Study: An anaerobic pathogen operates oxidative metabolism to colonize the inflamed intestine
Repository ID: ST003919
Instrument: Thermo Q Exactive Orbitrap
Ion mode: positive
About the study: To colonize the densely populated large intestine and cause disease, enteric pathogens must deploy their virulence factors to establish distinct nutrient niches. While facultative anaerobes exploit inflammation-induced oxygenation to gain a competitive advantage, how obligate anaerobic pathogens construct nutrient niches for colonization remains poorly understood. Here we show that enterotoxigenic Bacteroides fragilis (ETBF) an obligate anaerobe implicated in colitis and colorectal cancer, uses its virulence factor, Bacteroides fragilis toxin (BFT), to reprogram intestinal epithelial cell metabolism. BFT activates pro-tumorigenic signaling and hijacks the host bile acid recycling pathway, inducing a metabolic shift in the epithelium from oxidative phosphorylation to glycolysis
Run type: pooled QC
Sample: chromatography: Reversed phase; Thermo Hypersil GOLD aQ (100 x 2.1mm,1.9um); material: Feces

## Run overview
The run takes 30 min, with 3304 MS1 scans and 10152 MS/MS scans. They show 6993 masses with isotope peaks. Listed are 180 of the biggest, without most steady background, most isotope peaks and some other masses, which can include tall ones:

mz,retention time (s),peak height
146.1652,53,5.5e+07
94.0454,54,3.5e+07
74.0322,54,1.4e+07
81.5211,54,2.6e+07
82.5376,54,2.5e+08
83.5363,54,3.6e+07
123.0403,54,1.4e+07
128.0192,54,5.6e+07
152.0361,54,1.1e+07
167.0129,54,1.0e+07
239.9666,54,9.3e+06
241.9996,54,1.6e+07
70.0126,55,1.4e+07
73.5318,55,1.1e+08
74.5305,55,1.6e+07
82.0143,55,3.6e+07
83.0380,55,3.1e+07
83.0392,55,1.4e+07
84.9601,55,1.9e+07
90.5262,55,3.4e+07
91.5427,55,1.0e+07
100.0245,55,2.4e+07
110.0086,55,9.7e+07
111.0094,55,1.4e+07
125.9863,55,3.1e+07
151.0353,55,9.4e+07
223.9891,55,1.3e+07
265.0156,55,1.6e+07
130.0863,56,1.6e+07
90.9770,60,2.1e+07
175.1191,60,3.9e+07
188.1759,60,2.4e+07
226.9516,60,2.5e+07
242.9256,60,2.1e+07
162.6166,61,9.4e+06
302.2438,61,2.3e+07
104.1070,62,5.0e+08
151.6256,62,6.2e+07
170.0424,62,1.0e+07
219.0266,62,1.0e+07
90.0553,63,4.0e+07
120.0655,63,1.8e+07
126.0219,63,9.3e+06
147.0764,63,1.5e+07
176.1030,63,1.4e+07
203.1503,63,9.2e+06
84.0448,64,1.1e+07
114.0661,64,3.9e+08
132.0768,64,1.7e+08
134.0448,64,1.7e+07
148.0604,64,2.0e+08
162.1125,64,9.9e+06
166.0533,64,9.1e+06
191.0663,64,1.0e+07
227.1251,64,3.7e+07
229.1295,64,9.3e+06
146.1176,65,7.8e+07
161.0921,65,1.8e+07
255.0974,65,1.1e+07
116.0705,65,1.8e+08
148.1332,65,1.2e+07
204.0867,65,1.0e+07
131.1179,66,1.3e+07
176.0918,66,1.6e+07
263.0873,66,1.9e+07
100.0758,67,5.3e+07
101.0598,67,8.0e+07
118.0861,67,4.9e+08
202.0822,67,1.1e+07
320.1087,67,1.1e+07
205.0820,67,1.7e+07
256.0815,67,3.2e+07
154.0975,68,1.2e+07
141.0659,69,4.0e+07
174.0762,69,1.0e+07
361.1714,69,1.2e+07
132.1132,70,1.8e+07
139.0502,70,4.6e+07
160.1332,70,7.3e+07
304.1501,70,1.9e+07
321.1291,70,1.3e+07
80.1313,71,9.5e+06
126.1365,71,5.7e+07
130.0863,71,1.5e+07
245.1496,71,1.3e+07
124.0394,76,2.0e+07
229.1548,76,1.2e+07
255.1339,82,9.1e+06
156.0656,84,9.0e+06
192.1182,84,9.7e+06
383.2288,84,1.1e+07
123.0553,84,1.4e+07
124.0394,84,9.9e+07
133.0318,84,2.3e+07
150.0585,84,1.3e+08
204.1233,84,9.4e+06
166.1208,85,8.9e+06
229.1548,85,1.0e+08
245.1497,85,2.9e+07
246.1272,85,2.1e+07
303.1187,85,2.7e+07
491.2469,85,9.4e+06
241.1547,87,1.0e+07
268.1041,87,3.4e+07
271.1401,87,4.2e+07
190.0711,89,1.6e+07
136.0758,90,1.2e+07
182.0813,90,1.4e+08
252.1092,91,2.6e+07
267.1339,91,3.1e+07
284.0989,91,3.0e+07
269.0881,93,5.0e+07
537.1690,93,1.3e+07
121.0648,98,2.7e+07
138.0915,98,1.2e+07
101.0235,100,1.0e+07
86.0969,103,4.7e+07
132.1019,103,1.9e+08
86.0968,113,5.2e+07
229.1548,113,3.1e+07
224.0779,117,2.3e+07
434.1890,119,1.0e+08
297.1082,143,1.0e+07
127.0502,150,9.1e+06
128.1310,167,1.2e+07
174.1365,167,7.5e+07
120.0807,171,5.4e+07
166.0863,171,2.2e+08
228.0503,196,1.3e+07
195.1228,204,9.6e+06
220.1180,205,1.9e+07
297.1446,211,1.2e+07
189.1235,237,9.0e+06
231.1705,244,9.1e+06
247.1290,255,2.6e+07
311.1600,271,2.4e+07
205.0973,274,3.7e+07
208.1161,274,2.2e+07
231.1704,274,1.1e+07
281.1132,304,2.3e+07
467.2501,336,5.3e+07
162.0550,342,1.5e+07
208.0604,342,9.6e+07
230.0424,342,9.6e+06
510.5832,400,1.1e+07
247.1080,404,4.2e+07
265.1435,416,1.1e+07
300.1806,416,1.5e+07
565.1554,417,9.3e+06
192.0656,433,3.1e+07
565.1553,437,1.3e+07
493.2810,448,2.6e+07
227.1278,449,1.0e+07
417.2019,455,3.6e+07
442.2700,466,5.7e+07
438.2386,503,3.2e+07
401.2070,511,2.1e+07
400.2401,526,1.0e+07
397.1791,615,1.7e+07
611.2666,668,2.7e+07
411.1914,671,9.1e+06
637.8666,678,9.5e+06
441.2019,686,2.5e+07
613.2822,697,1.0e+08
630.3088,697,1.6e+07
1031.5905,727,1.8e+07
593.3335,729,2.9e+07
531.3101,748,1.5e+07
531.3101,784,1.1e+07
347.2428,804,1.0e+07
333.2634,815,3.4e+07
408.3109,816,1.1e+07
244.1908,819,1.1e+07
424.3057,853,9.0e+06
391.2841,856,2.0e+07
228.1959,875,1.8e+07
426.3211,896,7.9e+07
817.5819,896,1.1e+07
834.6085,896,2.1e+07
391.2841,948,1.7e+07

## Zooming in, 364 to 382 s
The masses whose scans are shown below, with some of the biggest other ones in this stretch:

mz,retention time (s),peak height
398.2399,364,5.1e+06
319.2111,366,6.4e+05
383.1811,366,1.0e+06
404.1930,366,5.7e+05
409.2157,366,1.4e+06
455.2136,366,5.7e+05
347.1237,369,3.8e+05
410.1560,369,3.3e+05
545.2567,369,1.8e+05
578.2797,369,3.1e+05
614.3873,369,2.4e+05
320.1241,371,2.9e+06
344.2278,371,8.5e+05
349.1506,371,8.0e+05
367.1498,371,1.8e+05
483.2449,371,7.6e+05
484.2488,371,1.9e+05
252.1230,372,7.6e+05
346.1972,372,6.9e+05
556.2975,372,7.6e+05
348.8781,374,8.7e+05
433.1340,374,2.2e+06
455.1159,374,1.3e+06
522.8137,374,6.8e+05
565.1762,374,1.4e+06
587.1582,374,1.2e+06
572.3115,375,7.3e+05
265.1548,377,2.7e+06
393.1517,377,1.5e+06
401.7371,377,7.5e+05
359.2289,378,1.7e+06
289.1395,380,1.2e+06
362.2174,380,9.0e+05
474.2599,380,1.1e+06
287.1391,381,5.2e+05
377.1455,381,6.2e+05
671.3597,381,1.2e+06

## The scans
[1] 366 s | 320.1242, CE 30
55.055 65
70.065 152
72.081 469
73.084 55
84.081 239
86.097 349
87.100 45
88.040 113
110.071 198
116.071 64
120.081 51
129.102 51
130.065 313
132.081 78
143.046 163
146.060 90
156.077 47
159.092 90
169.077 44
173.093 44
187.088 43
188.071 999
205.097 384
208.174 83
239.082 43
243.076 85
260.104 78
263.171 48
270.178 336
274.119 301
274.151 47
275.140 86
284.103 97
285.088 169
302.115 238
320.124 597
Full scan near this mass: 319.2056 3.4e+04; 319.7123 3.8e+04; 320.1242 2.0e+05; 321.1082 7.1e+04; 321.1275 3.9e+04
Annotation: Tentatively aspartyltryptophan, NC(CC(=O)O)C(=O)NC(Cc1c[nH]c2ccccc12)C(=O)O or a related isomer (C15H17N3O5, [M+H]+). Confidence 0.70. Likely class: Carboxylic acids and derivatives.
Annotated peaks:
  55.055 C4H7+
  70.065 C4H8N+
  72.081 C4H10N+
  84.081 C5H10N+
  86.097 C5H12N+
  88.040 C3H6NO2+
  110.071 C5H8N3+
  116.071 C5H10NO2+
  120.081 C8H10N+
  129.102 C6H13N2O+
  130.065 C9H8N+
  132.081 C9H10N+
  143.046 C5H7N2O3+
  146.060 C9H8NO+
  156.077 C6H10N3O2+
  159.092 C10H11N2+
  169.077 C11H9N2+
  173.093 C7H13N2O3+
  188.071 C11H10NO2+
  205.097 C11H13N2O2+
  239.082 C14H11N2O2+
  243.076 C13H11N2O3+
  260.104 C13H14N3O3+
  274.119 C14H16N3O3+
  284.103 C15H14N3O3+
  285.088 C15H13N2O4+
  320.124 C15H18N3O5+ precursor

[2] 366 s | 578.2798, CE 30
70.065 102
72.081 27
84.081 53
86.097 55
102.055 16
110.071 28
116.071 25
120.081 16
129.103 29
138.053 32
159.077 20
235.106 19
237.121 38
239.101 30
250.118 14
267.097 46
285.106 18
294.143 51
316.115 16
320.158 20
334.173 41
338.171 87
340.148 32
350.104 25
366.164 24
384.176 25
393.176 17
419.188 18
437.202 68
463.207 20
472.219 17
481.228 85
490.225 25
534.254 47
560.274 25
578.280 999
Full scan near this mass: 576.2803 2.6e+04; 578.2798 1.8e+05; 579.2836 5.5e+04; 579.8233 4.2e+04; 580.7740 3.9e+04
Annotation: C25H41N5NaO9+; most likely C25H41N5O9 as [M+Na]+. No structure assigned. Confidence 0.89.
Annotated peaks:
  70.065 C4H8N+
  72.081 C4H10N+
  84.081 C5H10N+
  86.097 C5H12N+
  102.055 C4H8NO2+
  110.071 C5H8N3+
  116.071 C5H10NO2+
  120.081 C8H10N+
  129.103 C6H13N2O+
  138.053 C5H9NNaO2+
  159.077 C6H11N2O3+
  235.106 C10H16N2NaO3+
  237.121 C10H18N2NaO3+
  239.101 C9H16N2NaO4+
  267.097 C10H13N5O4+•
  285.106 C10H18N2NaO6+
  294.143 C12H21N3NaO4+
  316.115 C15H19NNaO5+
  320.158 C14H23N3NaO4+
  338.171 C16H24N3O5+
  340.148 C13H23N3NaO6+
  366.164 C15H25N3NaO6+
  384.176 C17H26N3O7+
  393.176 C16H26N4NaO6+
  437.202 C18H30N4NaO7+
  472.219 C23H30N5O6+
  534.254 C23H37N5NaO8+
  578.280 C25H41N5NaO9+ precursor

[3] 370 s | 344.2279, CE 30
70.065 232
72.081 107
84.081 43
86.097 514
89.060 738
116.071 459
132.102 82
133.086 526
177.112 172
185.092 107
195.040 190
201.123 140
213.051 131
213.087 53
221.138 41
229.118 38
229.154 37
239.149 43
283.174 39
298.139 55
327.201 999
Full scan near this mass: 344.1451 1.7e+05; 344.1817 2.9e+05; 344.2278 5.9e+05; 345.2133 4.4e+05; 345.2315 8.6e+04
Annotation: Composition C14H34NO8+; not identified further. Confidence 1.00. Likely class: Organooxygen compounds.
Annotated peaks:
  89.060 C4H9O2+
  133.086 C6H13O3+
  177.112 C8H17O4+
  239.149 C10H23O6+
  327.201 C14H31O8+

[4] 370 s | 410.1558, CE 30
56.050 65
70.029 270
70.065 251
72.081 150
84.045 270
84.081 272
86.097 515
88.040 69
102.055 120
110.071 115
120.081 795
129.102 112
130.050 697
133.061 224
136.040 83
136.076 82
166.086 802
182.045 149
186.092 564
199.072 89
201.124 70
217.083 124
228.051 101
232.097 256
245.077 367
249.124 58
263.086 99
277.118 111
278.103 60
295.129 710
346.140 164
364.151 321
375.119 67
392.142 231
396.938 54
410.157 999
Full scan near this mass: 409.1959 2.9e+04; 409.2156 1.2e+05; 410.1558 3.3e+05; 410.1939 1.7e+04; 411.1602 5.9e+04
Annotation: C18H24N3O8+; most likely C18H23N3O8 as [M+H]+. No structure assigned. Confidence 1.00.
Annotated peaks:
  56.050 C3H6N+
  70.029 C3H4NO+
  70.065 C4H8N+
  72.081 C4H10N+
  84.045 C4H6NO+
  84.081 C5H10N+
  86.097 C5H12N+
  88.040 C3H6NO2+
  102.055 C4H8NO2+
  110.071 C5H8N3+
  120.081 C8H10N+
  129.102 C6H13N2O+
  130.050 C5H8NO3+
  133.061 C4H9N2O3+
  136.040 C7H6NO2+
  136.076 C8H10NO+
  166.086 C9H12NO2+
  182.045 C8H8NO4+
  186.092 C12H12NO+
  199.072 C8H11N2O4+
  201.124 C9H17N2O3+
  217.083 C8H13N2O5+
  228.051 C9H10NO6+
  232.097 C13H14NO3+
  245.077 C9H13N2O6+
  249.124 C13H17N2O3+
  277.118 C14H17N2O4+
  278.103 C14H16NO5+
  295.129 C14H19N2O5+
  346.140 C17H20N3O5+
  364.151 C17H22N3O6+
  375.119 C18H19N2O7+
  410.157 C18H24N3O8+ precursor
Candidates for C18H23N3O8 [M+H]+, with the chance of each:
  NC(CC(=O)O)C(=O)NC(CCC(=O)NC(Cc1ccccc1)C(=O)O)C(=O)O (in silico) 12%
  Asp-Glu-Phe, NC(CC(=O)O)C(=O)NC(CCC(=O)O)C(=O)NC(Cc1ccccc1)C(=O)O 4%
  other 84%

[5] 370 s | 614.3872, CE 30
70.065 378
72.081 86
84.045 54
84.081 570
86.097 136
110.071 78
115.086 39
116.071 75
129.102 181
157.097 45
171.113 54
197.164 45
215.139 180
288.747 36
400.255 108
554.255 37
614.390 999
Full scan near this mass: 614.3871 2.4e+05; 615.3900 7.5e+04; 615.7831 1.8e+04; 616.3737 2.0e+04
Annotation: C28H52N7O8+; most likely C28H51N7O8 as [M+H]+. No structure assigned. Confidence 0.95. Likely class: Polypeptides.
Annotated peaks:
  70.065 C4H8N+
  72.081 C4H10N+
  84.045 C4H6NO+
  84.081 C5H10N+
  86.097 C5H12N+
  110.071 C5H8N3+
  115.086 C5H11N2O+
  116.071 C5H10NO2+
  129.102 C6H13N2O+
  157.097 C7H13N2O2+
  171.113 C8H15N2O2+
  197.164 C11H21N2O+
  215.139 C10H19N2O3+
  400.255 C18H34N5O5+
  614.390 C28H52N7O8+ precursor

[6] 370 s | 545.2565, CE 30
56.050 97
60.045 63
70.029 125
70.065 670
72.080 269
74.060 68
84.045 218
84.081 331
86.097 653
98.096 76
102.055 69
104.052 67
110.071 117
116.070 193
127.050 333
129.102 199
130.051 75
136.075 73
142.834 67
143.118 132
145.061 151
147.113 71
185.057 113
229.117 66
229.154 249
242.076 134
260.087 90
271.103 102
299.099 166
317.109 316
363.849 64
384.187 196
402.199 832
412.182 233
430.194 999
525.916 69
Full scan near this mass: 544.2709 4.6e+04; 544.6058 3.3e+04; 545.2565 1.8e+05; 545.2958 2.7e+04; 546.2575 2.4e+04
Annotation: C22H37N6O10+; most likely C22H36N6O10 as [M+H]+. No structure assigned. Confidence 0.70.
Annotated peaks:
  56.050 C3H6N+
  60.045 C2H6NO+
  70.029 C3H4NO+
  70.065 C4H8N+
  72.080 C4H10N+
  74.060 C3H8NO+
  84.045 C4H6NO+
  84.081 C5H10N+
  86.097 C5H12N+
  98.096 C6H12N+
  102.055 C4H8NO2+
  110.071 C5H8N3+
  116.070 C5H10NO2+
  127.050 C5H7N2O2+
  129.102 C6H13N2O+
  130.051 C5H8NO3+
  136.075 C8H10NO+
  143.118 C7H15N2O+
  145.061 C5H9N2O3+
  147.113 C6H15N2O2+
  229.154 C11H21N2O3+
  242.076 C7H10N6O4+•
  299.099 C11H15N4O6+
  317.109 C11H17N4O7+
  402.199 C16H28N5O7+
  412.182 C17H26N5O7+
  430.194 C17H28N5O8+

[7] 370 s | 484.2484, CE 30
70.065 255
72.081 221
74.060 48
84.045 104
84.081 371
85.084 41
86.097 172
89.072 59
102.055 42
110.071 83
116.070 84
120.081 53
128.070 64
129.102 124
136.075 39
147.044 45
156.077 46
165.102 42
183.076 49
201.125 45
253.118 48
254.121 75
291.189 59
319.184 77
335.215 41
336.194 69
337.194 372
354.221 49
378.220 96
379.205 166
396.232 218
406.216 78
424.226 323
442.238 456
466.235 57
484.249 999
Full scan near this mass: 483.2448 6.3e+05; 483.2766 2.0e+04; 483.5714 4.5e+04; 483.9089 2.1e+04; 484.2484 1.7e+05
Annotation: Composition C22H35N4O8+; not identified further. The selected precursor is its M+1 isotope peak.

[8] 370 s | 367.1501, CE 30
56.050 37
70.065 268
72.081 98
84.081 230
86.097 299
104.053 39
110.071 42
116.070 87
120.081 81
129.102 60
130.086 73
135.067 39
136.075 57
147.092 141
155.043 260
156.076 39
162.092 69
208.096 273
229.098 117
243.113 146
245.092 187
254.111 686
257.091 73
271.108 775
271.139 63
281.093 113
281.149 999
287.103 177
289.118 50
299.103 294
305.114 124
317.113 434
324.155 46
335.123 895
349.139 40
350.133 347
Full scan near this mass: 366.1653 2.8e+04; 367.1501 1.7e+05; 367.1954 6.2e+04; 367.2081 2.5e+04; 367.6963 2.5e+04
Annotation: Best ion formula, uncertain: C17H23N2O7+. Confidence 0.63.
Annotated peaks:
  70.065 C4H8N+
  72.081 C4H10N+
  84.081 C5H10N+
  86.097 C5H12N+
  116.070 C5H10NO2+
  120.081 C8H10N+
  129.102 C6H13N2O+
  130.086 C6H12NO2+
  136.075 C8H10NO+
  147.092 C9H11N2+
  162.092 C10H12NO+
  229.098 C13H13N2O2+
  243.113 C14H15N2O2+
  245.092 C13H13N2O3+
  257.091 C14H13N2O3+
  271.108 C15H15N2O3+
  281.093 C16H13N2O3+
  281.149 C14H21N2O4+
  287.103 C15H15N2O4+
  289.118 C15H17N2O4+
  299.103 C16H15N2O4+
  305.114 C15H17N2O5+
  317.113 C16H17N2O5+
  335.123 C16H19N2O6+
  349.139 C17H21N2O6+

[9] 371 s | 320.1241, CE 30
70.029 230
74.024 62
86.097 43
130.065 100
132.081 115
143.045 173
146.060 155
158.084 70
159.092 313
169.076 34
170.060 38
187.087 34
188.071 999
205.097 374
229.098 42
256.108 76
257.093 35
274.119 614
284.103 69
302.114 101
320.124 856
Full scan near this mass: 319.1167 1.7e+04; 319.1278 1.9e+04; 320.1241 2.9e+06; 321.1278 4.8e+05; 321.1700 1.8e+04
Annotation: Tentatively NC(CC(=O)NC(Cc1c[nH]c2ccccc12)C(=O)O)C(=O)O or a related isomer (C15H17N3O5, [M+H]+). Confidence 0.52. Likely class: Carboxylic acids and derivatives.
Annotated peaks:
  70.029 C3H4NO+
  74.024 C2H4NO2+
  86.097 C5H12N+
  130.065 C9H8N+
  132.081 C9H10N+
  143.045 C5H7N2O3+
  146.060 C9H8NO+
  159.092 C10H11N2+
  188.071 C11H10NO2+
  205.097 C11H13N2O2+
  229.098 C13H13N2O2+
  256.108 C14H14N3O2+
  274.119 C14H16N3O3+
  284.103 C15H14N3O3+
  302.114 C15H16N3O4+
  320.124 C15H18N3O5+ precursor
Candidates for C15H17N3O5 [M+H]+, with the chance of each:
  NC(CC(=O)NC(Cc1c[nH]c2ccccc12)C(=O)O)C(=O)O 40%
  aspartyltryptophan, NC(CC(=O)O)C(=O)NC(Cc1c[nH]c2ccccc12)C(=O)O 21%
  other 39%

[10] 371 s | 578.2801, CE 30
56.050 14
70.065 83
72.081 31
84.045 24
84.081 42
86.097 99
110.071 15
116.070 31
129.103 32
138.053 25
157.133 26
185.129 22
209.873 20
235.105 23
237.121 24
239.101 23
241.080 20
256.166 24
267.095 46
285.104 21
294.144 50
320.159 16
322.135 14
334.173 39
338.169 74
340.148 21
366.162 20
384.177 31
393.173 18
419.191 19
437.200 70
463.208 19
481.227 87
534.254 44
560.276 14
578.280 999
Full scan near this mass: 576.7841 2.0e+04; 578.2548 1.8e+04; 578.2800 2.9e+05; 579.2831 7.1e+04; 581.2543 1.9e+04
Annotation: C25H41N5NaO9+; most likely C25H41N5O9 as [M+Na]+. No structure assigned. Confidence 0.89.
Annotated peaks:
  56.050 C3H6N+
  70.065 C4H8N+
  72.081 C4H10N+
  84.045 C4H6NO+
  84.081 C5H10N+
  86.097 C5H12N+
  110.071 C5H8N3+
  116.070 C5H10NO2+
  129.103 C6H13N2O+
  138.053 C5H9NNaO2+
  157.133 C8H17N2O+
  185.129 C9H17N2O2+
  235.105 C10H16N2NaO3+
  237.121 C10H18N2NaO3+
  239.101 C9H16N2NaO4+
  241.080 C8H14N2NaO5+
  256.166 C12H22N3O3+
  267.095 C10H16N2NaO5+
  285.104 C7H17N4O8+
  320.159 C14H23N3NaO4+
  338.169 C14H25N3NaO5+
  340.148 C13H23N3NaO6+
  366.162 C12H24N5O8+
  384.177 C17H26N3O7+
  393.173 C15H27N3O9+•
  419.191 C18H28N4NaO6+
  437.200 C18H30N4NaO7+
  463.208 C23H31N2O8+
  481.227 C20H34N4NaO8+
  534.254 C23H37N5NaO8+
  578.280 C25H41N5NaO9+ precursor

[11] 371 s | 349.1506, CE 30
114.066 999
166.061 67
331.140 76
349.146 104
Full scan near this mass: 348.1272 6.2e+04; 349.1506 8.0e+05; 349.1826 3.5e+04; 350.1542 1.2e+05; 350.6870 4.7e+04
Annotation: Ion C16H21N4O5+; neutral C16H20N4O5, RDBE 9; structure open.
Annotated peaks:
  114.066 C4H8N3O+
  166.061 C7H8N3O2+
  331.140 C16H19N4O4+

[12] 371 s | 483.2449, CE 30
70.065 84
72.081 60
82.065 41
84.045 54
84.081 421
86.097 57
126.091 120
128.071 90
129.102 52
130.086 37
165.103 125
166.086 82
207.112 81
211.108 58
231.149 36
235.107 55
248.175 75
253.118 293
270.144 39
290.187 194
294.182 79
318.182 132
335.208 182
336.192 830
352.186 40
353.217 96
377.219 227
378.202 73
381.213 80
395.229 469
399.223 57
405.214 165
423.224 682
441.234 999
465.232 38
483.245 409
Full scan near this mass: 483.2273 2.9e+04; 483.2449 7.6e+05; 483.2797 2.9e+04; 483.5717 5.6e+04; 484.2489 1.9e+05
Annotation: C22H35N4O8+; most likely C22H34N4O8 as [M+H]+. No structure assigned. Confidence 0.84. Likely class: Carboxylic acids and derivatives.
Annotated peaks:
  70.065 C4H8N+
  72.081 C4H10N+
  82.065 C5H8N+
  84.045 C4H6NO+
  84.081 C5H10N+
  86.097 C5H12N+
  126.091 C7H12NO+
  128.071 C6H10NO2+
  129.102 C6H13N2O+
  165.103 C9H13N2O+
  166.086 C9H12NO2+
  207.112 C11H15N2O2+
  211.108 C10H15N2O3+
  235.107 C12H15N2O3+
  248.175 C14H22N3O+
  253.118 C12H17N2O4+
  290.187 C16H24N3O2+
  294.182 C15H24N3O3+
  318.182 C17H24N3O3+
  336.192 C17H26N3O4+
  352.186 C17H26N3O5+
  378.202 C19H28N3O5+
  381.213 C18H29N4O5+
  395.229 C19H31N4O5+
  399.223 C18H31N4O6+
  405.214 C20H29N4O5+
  423.224 C20H31N4O6+
  441.234 C20H33N4O7+
  483.245 C22H35N4O8+ precursor

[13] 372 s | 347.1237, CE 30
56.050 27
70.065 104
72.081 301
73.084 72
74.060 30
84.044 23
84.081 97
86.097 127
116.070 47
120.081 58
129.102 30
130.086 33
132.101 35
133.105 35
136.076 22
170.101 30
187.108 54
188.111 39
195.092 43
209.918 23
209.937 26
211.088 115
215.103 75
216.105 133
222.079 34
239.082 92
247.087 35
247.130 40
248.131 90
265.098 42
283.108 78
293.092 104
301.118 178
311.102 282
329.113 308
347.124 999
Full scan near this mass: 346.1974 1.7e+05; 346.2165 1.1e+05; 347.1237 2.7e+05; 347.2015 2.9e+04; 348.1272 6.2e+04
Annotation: C17H19N2O6+; most likely C17H18N2O6 as [M+H]+. No structure assigned. Confidence 0.92. Likely class: Harmala alkaloids. This scan alone may not settle the call.
Annotated peaks:
  56.050 C3H6N+
  70.065 C4H8N+
  72.081 C4H10N+
  74.060 C3H8NO+
  84.044 C4H6NO+
  84.081 C5H10N+
  86.097 C5H12N+
  116.070 C5H10NO2+
  120.081 C8H10N+
  129.102 C6H13N2O+
  130.086 C6H12NO2+
  136.076 C8H10NO+
  195.092 C13H11N2+
  211.088 C13H11N2O+
  215.103 C9H15N2O4+
  222.079 C14H10N2O+•
  239.082 C14H11N2O2+
  247.087 C16H11N2O+
  283.108 C16H15N2O3+
  293.092 C17H13N2O3+
  301.118 C16H17N2O4+
  311.102 C17H15N2O4+
  329.113 C17H17N2O5+
  347.124 C17H19N2O6+ precursor
Candidates for C17H18N2O6 [M+H]+, with the chance of each:
  O=C(O)c1cc2c([nH]c3ccccc32)c(C(O)CC(O)C(O)CO)n1 (in silico) 12%
  O=C(O)C(O)CC(O)C(O)C(O)c1nccc2c1[nH]c1ccccc12 (in silico) 4%
  other 84%

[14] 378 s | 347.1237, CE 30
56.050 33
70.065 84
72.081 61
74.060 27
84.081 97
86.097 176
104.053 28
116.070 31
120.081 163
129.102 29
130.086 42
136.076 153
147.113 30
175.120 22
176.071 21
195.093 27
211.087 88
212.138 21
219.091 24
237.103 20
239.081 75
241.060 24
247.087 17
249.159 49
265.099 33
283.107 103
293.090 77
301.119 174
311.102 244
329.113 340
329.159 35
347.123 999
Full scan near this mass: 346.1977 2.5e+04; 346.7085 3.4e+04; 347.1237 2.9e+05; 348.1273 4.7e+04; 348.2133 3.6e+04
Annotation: Best ion formula, uncertain: C17H19N2O6+. Confidence 0.69.
Annotated peaks:
  56.050 C3H6N+
  70.065 C4H8N+
  72.081 C4H10N+
  74.060 C3H8NO+
  84.081 C5H10N+
  86.097 C5H12N+
  116.070 C5H10NO2+
  120.081 C8H10N+
  129.102 C6H13N2O+
  130.086 C6H12NO2+
  136.076 C8H10NO+
  176.071 C10H10NO2+
  211.087 C13H11N2O+
  219.091 C15H11N2+
  237.103 C15H13N2O+
  239.081 C14H11N2O2+
  247.087 C16H11N2O+
  283.107 C16H15N2O3+
  293.090 C14H15NO6+•
  301.119 C16H17N2O4+
  311.102 C17H15N2O4+
  329.113 C17H17N2O5+
  347.123 C17H19N2O6+ precursor
Candidates for C17H18N2O6 [M+H]+, with the chance of each:
  O=C(O)c1cc2c([nH]c3ccccc32)c(C(O)CC(O)C(O)CO)n1 (in silico) 11%
  other 89%

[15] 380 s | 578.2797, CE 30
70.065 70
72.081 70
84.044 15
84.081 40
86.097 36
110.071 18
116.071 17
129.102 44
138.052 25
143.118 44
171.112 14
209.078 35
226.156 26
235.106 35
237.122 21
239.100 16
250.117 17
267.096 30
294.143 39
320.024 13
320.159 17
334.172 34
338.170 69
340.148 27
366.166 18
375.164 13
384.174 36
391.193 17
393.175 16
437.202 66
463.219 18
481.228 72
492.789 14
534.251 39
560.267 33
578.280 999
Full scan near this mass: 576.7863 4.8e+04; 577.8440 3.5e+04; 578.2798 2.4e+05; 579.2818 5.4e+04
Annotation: C25H41N5NaO9+; most likely C25H41N5O9 as [M+Na]+. No structure assigned. Confidence 0.88.
Annotated peaks:
  70.065 C4H8N+
  72.081 C4H10N+
  84.044 C4H6NO+
  84.081 C5H10N+
  86.097 C5H12N+
  110.071 C5H8N3+
  116.071 C5H10NO2+
  129.102 C6H13N2O+
  138.052 C5H9NNaO2+
  143.118 C7H15N2O+
  171.112 C8H15N2O2+
  209.078 C9H14NaO4+
  235.106 C10H16N2NaO3+
  237.122 C10H18N2NaO3+
  239.100 C9H16N2NaO4+
  250.117 C10H17N3NaO3+
  267.096 C10H13N5O4+•
  294.143 C12H21N3NaO4+
  320.024 C9H7N5NaO7+
  320.159 C14H23N3NaO4+
  334.172 C12H24N5O6+
  340.148 C13H23N3NaO6+
  366.166 C17H24N3O6+
  384.174 C15H27N3NaO7+
  393.175 C16H26N4NaO6+
  463.219 C22H31N4O7+
  578.280 C25H41N5NaO9+ precursor

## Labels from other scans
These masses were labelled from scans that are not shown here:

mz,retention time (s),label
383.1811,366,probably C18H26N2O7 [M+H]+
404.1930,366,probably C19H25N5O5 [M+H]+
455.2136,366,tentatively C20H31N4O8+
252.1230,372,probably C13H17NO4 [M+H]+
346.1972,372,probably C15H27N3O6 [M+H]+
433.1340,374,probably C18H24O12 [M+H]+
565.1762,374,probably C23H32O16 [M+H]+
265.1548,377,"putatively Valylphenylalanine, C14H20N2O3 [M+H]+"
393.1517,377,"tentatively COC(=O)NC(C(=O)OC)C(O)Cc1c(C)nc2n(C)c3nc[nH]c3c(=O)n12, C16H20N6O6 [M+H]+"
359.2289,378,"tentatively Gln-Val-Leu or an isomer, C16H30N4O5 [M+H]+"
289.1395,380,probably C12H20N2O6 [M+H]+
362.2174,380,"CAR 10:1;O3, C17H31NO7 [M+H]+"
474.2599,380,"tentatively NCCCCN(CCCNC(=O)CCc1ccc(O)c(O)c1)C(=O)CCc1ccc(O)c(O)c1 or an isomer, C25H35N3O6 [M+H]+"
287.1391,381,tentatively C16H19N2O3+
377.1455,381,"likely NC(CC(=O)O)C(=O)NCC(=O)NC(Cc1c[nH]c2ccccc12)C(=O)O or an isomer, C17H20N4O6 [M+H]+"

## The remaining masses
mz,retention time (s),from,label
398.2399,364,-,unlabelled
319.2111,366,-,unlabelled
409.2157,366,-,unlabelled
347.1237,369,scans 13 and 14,probably C17H18N2O6 [M+H]+
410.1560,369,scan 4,probably C18H23N3O8 [M+H]+
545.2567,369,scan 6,probably C22H36N6O10 [M+H]+
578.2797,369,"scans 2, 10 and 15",probably C25H41N5O9 [M+Na]+
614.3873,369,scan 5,probably C28H51N7O8 [M+H]+
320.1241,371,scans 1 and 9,"tentatively aspartyltryptophan or an isomer, C15H17N3O5 [M+H]+"
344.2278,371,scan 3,C14H34NO8+
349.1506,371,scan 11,C16H21N4O5+
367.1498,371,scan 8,tentatively C17H23N2O7+
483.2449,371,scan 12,probably C22H34N4O8 [M+H]+
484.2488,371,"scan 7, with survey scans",probably an isotope peak of 483.2449
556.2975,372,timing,probably [M+H]+ of the molecule that gives 578.2797 (C25H41N5O9)
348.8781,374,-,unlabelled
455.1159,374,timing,probably [M+Na]+ of the molecule that gives 433.1340 (C18H24O12)
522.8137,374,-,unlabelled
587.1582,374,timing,probably [M+Na]+ of the molecule that gives 565.1762 (C23H32O16)
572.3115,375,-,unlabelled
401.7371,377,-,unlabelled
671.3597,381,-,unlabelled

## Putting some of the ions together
- At 369 s, 2 masses probably come from one molecule, C25H41N5O9: 578.2797 [M+Na]+ and 556.2975 [M+H]+.
- At 374 s, 2 masses probably come from one molecule, C18H24O12: 433.1340 [M+H]+ and 455.1159 [M+Na]+.
- At 374 s, 2 masses probably come from one molecule, C23H32O16: 565.1762 [M+H]+ and 587.1582 [M+Na]+.